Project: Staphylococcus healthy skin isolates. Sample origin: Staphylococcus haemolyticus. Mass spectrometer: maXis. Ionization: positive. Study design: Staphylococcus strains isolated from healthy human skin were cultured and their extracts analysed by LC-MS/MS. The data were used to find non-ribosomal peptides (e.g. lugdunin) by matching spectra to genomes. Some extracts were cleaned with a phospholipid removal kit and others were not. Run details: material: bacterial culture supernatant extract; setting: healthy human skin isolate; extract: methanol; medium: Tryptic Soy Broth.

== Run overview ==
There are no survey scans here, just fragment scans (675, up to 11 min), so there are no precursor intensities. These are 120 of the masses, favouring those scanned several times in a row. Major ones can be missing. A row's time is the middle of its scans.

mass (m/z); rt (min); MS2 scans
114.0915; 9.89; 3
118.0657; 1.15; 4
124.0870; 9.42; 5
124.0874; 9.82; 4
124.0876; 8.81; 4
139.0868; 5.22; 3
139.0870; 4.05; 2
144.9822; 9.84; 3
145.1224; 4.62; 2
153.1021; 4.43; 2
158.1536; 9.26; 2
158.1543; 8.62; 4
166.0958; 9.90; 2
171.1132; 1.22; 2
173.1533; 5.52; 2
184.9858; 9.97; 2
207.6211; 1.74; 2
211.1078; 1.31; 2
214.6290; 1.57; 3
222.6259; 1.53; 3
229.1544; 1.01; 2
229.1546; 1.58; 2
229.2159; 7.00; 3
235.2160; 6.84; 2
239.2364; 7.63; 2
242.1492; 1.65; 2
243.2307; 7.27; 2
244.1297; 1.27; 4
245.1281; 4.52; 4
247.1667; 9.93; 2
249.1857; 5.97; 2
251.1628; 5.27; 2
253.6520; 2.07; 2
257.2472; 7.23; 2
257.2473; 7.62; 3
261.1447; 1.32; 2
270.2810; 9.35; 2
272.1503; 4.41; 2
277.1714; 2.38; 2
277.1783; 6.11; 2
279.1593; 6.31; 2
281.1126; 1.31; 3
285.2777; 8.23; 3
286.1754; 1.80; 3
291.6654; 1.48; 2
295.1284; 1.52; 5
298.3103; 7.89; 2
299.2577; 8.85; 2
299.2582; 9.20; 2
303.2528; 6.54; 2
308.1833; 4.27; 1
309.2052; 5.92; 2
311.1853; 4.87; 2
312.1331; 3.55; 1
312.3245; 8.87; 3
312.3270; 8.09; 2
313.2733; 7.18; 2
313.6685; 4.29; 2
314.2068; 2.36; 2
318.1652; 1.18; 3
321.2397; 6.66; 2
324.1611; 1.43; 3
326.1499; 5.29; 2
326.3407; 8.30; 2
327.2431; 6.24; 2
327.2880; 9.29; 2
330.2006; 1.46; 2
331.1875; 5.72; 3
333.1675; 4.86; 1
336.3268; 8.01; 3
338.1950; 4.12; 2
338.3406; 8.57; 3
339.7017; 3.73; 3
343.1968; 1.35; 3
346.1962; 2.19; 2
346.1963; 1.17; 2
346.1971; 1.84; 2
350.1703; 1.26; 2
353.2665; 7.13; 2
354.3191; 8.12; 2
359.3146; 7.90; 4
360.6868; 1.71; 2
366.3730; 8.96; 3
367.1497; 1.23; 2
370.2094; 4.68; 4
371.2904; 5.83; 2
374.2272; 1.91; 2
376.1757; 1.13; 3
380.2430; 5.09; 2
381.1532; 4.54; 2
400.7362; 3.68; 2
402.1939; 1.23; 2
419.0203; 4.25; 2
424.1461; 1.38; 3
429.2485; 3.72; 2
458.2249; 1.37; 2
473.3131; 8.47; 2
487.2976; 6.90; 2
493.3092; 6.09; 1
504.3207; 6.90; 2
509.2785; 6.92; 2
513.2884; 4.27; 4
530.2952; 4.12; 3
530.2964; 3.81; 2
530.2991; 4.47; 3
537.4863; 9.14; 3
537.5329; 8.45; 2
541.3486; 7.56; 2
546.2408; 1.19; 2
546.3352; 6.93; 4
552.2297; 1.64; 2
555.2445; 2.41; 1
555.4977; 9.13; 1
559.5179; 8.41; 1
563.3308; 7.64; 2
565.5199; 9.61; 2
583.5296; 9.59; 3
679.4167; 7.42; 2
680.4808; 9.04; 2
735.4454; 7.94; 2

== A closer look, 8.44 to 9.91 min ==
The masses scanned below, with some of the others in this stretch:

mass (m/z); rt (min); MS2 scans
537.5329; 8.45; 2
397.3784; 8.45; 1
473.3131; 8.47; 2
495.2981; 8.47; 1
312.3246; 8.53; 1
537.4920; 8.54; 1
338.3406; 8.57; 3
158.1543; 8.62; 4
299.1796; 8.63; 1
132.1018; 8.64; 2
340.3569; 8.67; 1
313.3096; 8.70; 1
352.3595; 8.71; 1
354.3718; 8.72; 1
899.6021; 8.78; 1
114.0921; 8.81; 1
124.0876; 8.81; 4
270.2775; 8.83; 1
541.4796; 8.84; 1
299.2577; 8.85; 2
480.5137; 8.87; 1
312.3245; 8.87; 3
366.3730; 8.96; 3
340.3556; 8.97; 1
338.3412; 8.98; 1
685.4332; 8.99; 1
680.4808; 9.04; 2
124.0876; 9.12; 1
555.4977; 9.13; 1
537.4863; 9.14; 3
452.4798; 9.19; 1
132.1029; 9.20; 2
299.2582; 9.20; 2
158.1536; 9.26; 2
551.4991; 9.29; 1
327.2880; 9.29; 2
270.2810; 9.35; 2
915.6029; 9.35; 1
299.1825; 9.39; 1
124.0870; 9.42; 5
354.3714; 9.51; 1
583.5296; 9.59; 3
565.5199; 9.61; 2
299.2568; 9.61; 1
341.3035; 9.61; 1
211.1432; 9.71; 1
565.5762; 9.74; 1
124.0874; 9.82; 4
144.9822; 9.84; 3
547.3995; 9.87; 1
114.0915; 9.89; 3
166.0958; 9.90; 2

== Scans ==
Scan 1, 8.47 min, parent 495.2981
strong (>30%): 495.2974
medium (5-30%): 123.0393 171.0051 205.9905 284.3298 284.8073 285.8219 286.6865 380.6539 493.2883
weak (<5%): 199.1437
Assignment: The ion is C29H45NaO3P+. This ion alone may not settle the call.

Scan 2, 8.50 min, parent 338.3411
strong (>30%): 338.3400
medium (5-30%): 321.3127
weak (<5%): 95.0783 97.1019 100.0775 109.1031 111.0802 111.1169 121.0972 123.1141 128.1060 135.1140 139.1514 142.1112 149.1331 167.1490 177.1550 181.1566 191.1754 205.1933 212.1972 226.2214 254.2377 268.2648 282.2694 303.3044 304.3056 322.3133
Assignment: Likely the lipid FA 22:1 amide (C22H43NO, [M+H]+). Estimated probability 0.75.
Peak assignments:
- 97.1019: C7H13+
- 100.0775: C5H10NO+
- 111.0802: C7H11O+
- 111.1169: C8H15+
- 128.1060: C7H14NO+
- 149.1331: C11H17+
- 181.1566: C12H21O+
- 268.2648: C17H34NO+ (C5H10 lost)
- 303.3044: C22H39+ (H2O + NH3 lost)
- 321.3127: C22H41O+ (NH3 lost)
- 338.3400: C22H44NO+ (precursor)

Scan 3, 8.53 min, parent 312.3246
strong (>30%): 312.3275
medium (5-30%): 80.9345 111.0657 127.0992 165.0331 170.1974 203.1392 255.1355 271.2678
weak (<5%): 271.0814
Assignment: Best ion formula, uncertain: C20H42NO+. A better scan would help confirm this.

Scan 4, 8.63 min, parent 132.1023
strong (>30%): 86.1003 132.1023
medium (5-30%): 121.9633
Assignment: The ion is C6H14NO2+. A better scan would help confirm this.

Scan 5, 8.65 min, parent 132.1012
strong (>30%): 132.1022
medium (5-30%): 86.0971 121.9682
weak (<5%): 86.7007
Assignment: Ion C6H14NO2+, likely [M+H]+ of C6H13NO2; structure open. A better scan would help confirm this. Estimated probability 0.88.
Possible structures for C6H13NO2 [M+H]+ (probability):
- Isoleucine, CCC(C)C(N)C(=O)O: 27%
- Leucine, CC(C)CC(N)C(=O)O: 5%
- other: 68%
Peak assignments:
- 86.0971: C5H12N+ (CH2O2 lost)
- 132.1022: C6H14NO2+ (precursor)

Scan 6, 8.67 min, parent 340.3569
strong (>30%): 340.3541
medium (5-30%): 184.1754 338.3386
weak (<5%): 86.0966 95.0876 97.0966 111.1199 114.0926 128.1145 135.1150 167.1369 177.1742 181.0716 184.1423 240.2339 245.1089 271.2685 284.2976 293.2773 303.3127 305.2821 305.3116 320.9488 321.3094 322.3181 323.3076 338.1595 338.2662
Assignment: The ion is C22H46NO+. A better scan would help confirm this.

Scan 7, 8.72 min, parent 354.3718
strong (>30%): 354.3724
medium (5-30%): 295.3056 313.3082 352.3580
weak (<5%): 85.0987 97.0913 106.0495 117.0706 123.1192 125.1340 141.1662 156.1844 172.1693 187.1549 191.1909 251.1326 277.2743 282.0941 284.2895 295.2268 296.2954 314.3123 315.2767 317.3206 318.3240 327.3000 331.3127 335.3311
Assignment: The ion is C23H48NO+. A better scan would help confirm this.

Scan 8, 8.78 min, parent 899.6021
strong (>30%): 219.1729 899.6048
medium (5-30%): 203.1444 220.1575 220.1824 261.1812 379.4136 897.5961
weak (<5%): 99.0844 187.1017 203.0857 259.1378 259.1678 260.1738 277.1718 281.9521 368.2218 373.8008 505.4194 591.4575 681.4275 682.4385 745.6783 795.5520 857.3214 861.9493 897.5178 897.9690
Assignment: Best ion formula, uncertain: C56H83O9+. Estimated probability 0.67.
Possible structures for C56H84O10 [M+H-H2O]+ (probability):
- CC(C)(C)c1cc(CCC(=O)OCC(CO)(COC(=O)CCc2cc(C(C)(C)C)c(O)c(C(C)(C)C)c2)COC(=O)CCc2cc(C(C)(C)C)c(O)c(C(C)(C)C)c2)cc(C(C)(C)C)c1O: 32%
- other: 68%
Peak assignments:
- 203.1444: C14H19O+
- 219.1729: C15H23O+
- 899.6048: C56H83O9+ (precursor)

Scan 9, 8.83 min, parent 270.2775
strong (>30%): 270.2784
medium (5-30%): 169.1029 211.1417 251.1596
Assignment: Best ion formula, uncertain: C17H36NO+. A better scan would help confirm this.

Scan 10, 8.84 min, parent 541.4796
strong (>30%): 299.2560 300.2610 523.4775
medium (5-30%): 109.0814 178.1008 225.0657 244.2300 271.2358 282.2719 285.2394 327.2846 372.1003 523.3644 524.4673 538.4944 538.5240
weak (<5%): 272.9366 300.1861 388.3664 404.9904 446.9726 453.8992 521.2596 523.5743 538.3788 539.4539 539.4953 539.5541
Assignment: Best ion formula, uncertain: C33H65O5+.
Peak assignments:
- 285.2394: C17H33O3+
- 299.2560: C18H35O3+
- 523.4775: C33H63O4+ (H2O lost)

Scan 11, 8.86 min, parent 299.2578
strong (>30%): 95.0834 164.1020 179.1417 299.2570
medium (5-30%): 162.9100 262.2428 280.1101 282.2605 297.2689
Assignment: Best ion formula, uncertain: C18H35O3+. A better scan would help confirm this.

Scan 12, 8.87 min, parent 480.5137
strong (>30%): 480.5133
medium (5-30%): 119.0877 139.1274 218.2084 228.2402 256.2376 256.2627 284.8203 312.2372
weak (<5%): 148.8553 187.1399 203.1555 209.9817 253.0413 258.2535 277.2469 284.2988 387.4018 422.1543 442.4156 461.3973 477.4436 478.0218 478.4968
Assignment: Best ion formula, uncertain: C32H66NO+. A better scan would help confirm this.

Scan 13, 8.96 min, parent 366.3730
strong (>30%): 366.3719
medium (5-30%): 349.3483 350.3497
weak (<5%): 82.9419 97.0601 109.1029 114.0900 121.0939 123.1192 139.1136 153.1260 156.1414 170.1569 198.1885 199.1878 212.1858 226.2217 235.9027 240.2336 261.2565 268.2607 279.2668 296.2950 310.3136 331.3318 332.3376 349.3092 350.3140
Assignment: The ion is C24H48NO+. Estimated probability 0.93.
Peak assignments:
- 109.1029: C8H13+
- 114.0900: C6H12NO+
- 153.1260: C10H17O+
- 240.2336: C15H30NO+
- 268.2607: C17H34NO+ (C7H14 lost)
- 279.2668: C19H35O+ (C5H13N lost)
- 296.2950: C19H38NO+ (C5H10 lost)
- 310.3136: C20H40NO+ (C4H8 lost)
- 331.3318: C24H43+ (H2O + NH3 lost)
- 349.3483: C24H45O+ (NH3 lost)
- 366.3719: C24H48NO+ (precursor)

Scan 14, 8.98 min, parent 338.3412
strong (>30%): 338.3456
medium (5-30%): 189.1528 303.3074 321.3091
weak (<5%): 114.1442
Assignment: Best ion formula, uncertain: C22H44NO+.

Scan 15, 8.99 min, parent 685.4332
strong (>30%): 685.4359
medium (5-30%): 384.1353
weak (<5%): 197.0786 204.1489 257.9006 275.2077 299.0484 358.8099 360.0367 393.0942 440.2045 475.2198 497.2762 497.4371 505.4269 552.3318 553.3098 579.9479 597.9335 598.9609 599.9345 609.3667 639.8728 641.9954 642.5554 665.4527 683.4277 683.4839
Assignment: Best ion formula, uncertain: C42H63NaO4P+. This ion alone may not settle the call.

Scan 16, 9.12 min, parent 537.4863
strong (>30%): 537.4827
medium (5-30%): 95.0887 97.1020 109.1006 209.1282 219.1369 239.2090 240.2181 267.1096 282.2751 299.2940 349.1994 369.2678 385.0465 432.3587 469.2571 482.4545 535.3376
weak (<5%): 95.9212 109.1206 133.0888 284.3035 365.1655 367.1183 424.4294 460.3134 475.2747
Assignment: Best ion formula, uncertain: C34H65O4+. This ion alone may not settle the call.

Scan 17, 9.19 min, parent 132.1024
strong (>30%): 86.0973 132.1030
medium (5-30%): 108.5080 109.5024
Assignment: Tentatively Leucine, CC(C)CC(N)C(=O)O or a related isomer (C6H13NO2, [M+H]+). Estimated probability 0.54. Class: Carboxylic acids and derivatives. A better scan would help confirm this.
Peak assignments:
- 86.0973: C5H12N+ (CH2O2 lost)
- 132.1030: C6H14NO2+ (precursor)

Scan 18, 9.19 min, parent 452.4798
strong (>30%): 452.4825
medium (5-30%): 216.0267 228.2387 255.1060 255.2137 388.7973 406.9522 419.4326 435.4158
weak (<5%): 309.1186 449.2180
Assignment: Best ion formula, uncertain: C30H62NO+. A better scan would help confirm this.

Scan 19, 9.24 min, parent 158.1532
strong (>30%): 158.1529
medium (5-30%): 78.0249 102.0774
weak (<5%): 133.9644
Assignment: Best ion formula, uncertain: C9H20NO+. A better scan would help confirm this.

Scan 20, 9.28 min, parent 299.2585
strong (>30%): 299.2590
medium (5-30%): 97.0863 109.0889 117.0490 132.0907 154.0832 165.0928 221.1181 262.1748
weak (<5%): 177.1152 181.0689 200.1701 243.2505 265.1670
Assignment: Best ion formula, uncertain: C18H35O3+. A better scan would help confirm this.

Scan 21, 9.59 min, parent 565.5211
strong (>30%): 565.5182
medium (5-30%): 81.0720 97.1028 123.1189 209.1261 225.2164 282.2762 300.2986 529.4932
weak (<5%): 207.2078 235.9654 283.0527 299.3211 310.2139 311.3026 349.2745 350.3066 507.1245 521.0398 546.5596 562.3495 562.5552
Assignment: Best ion formula, uncertain: C36H69O4+. This ion alone may not settle the call.

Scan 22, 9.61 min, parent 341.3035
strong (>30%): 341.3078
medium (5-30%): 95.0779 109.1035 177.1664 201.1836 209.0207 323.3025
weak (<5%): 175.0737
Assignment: Best ion formula, uncertain: C21H41O3+. Possibly formed in the source.

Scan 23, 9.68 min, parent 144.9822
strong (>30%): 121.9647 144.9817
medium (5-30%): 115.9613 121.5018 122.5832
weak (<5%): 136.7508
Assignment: The ion is C5H2N2NaS+. A better scan would help confirm this.

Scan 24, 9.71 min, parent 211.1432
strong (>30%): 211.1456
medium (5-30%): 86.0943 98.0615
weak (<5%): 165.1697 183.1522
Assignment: Ion C11H19N2O2+, likely [M+H]+ of C11H18N2O2; structure open.

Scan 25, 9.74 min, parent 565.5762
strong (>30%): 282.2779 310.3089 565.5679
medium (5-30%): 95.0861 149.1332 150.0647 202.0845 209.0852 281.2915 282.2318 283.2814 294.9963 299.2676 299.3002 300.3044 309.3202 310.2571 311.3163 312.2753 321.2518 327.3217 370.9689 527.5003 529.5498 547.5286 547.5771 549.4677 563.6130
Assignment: Low-mass fragments fit 149.1332 C11H17+, 95.0861 C7H11+.

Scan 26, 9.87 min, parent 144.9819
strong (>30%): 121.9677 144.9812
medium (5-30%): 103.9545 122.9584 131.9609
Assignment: Likely inorganic or metal-containing ion. Estimated probability 0.80.

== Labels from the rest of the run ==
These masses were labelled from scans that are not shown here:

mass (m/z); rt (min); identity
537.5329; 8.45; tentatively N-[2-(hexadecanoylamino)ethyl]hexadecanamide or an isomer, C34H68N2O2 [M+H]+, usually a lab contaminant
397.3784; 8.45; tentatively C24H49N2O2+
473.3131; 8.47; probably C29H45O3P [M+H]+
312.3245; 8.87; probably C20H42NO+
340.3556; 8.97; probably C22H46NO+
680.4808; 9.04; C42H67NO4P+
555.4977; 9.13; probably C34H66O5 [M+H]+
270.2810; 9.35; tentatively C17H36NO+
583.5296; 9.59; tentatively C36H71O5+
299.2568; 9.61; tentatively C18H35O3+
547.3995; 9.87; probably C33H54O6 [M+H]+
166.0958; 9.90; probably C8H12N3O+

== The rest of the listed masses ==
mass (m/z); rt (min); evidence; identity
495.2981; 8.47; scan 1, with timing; probably [M+Na]+ of the molecule that gives 473.3131 (C29H45O3P)
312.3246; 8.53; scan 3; tentatively C20H42NO+
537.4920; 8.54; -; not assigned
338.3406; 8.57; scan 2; likely FA 22:1 amide, C22H43NO [M+H]+, usually a lab contaminant
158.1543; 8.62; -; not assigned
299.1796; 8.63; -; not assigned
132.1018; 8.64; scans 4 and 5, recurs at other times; probably C6H13NO2 [M+H]+ (perhaps background, or a peak's tail)
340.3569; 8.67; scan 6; probably C22H46NO+
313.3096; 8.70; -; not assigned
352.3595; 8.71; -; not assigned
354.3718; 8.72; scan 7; probably C23H48NO+
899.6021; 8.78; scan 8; tentatively C56H83O9+
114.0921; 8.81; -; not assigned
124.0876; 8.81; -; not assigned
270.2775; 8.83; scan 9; tentatively C17H36NO+
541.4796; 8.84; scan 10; tentatively C33H65O5+
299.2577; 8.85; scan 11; tentatively C18H35O3+
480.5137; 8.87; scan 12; tentatively C32H66NO+
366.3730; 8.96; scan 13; C24H48NO+
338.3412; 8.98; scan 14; tentatively C22H44NO+
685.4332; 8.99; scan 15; tentatively C42H63NaO4P+
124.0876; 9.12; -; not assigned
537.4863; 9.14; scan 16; tentatively C34H65O4+
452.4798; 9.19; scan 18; tentatively C30H62NO+
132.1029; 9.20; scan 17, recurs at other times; tentatively Leucine or an isomer, C6H13NO2 [M+H]+ (perhaps background, or a peak's tail)
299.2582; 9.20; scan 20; tentatively C18H35O3+
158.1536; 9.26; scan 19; tentatively C9H20NO+
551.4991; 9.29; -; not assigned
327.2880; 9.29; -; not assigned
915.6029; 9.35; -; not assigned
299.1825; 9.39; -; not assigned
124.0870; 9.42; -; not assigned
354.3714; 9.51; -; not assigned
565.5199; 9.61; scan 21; tentatively C36H69O4+
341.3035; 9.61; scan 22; tentatively C21H41O3+
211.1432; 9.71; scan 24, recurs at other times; probably C11H18N2O2 [M+H]+ (perhaps background, or a peak's tail)
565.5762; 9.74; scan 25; not assigned
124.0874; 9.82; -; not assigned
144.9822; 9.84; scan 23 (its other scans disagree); probably C5H2N2NaS+
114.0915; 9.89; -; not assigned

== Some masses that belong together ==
- At 8.47 min, 2 masses probably come from one molecule, C29H45O3P: 473.3131 [M+H]+ and 495.2981 [M+Na]+.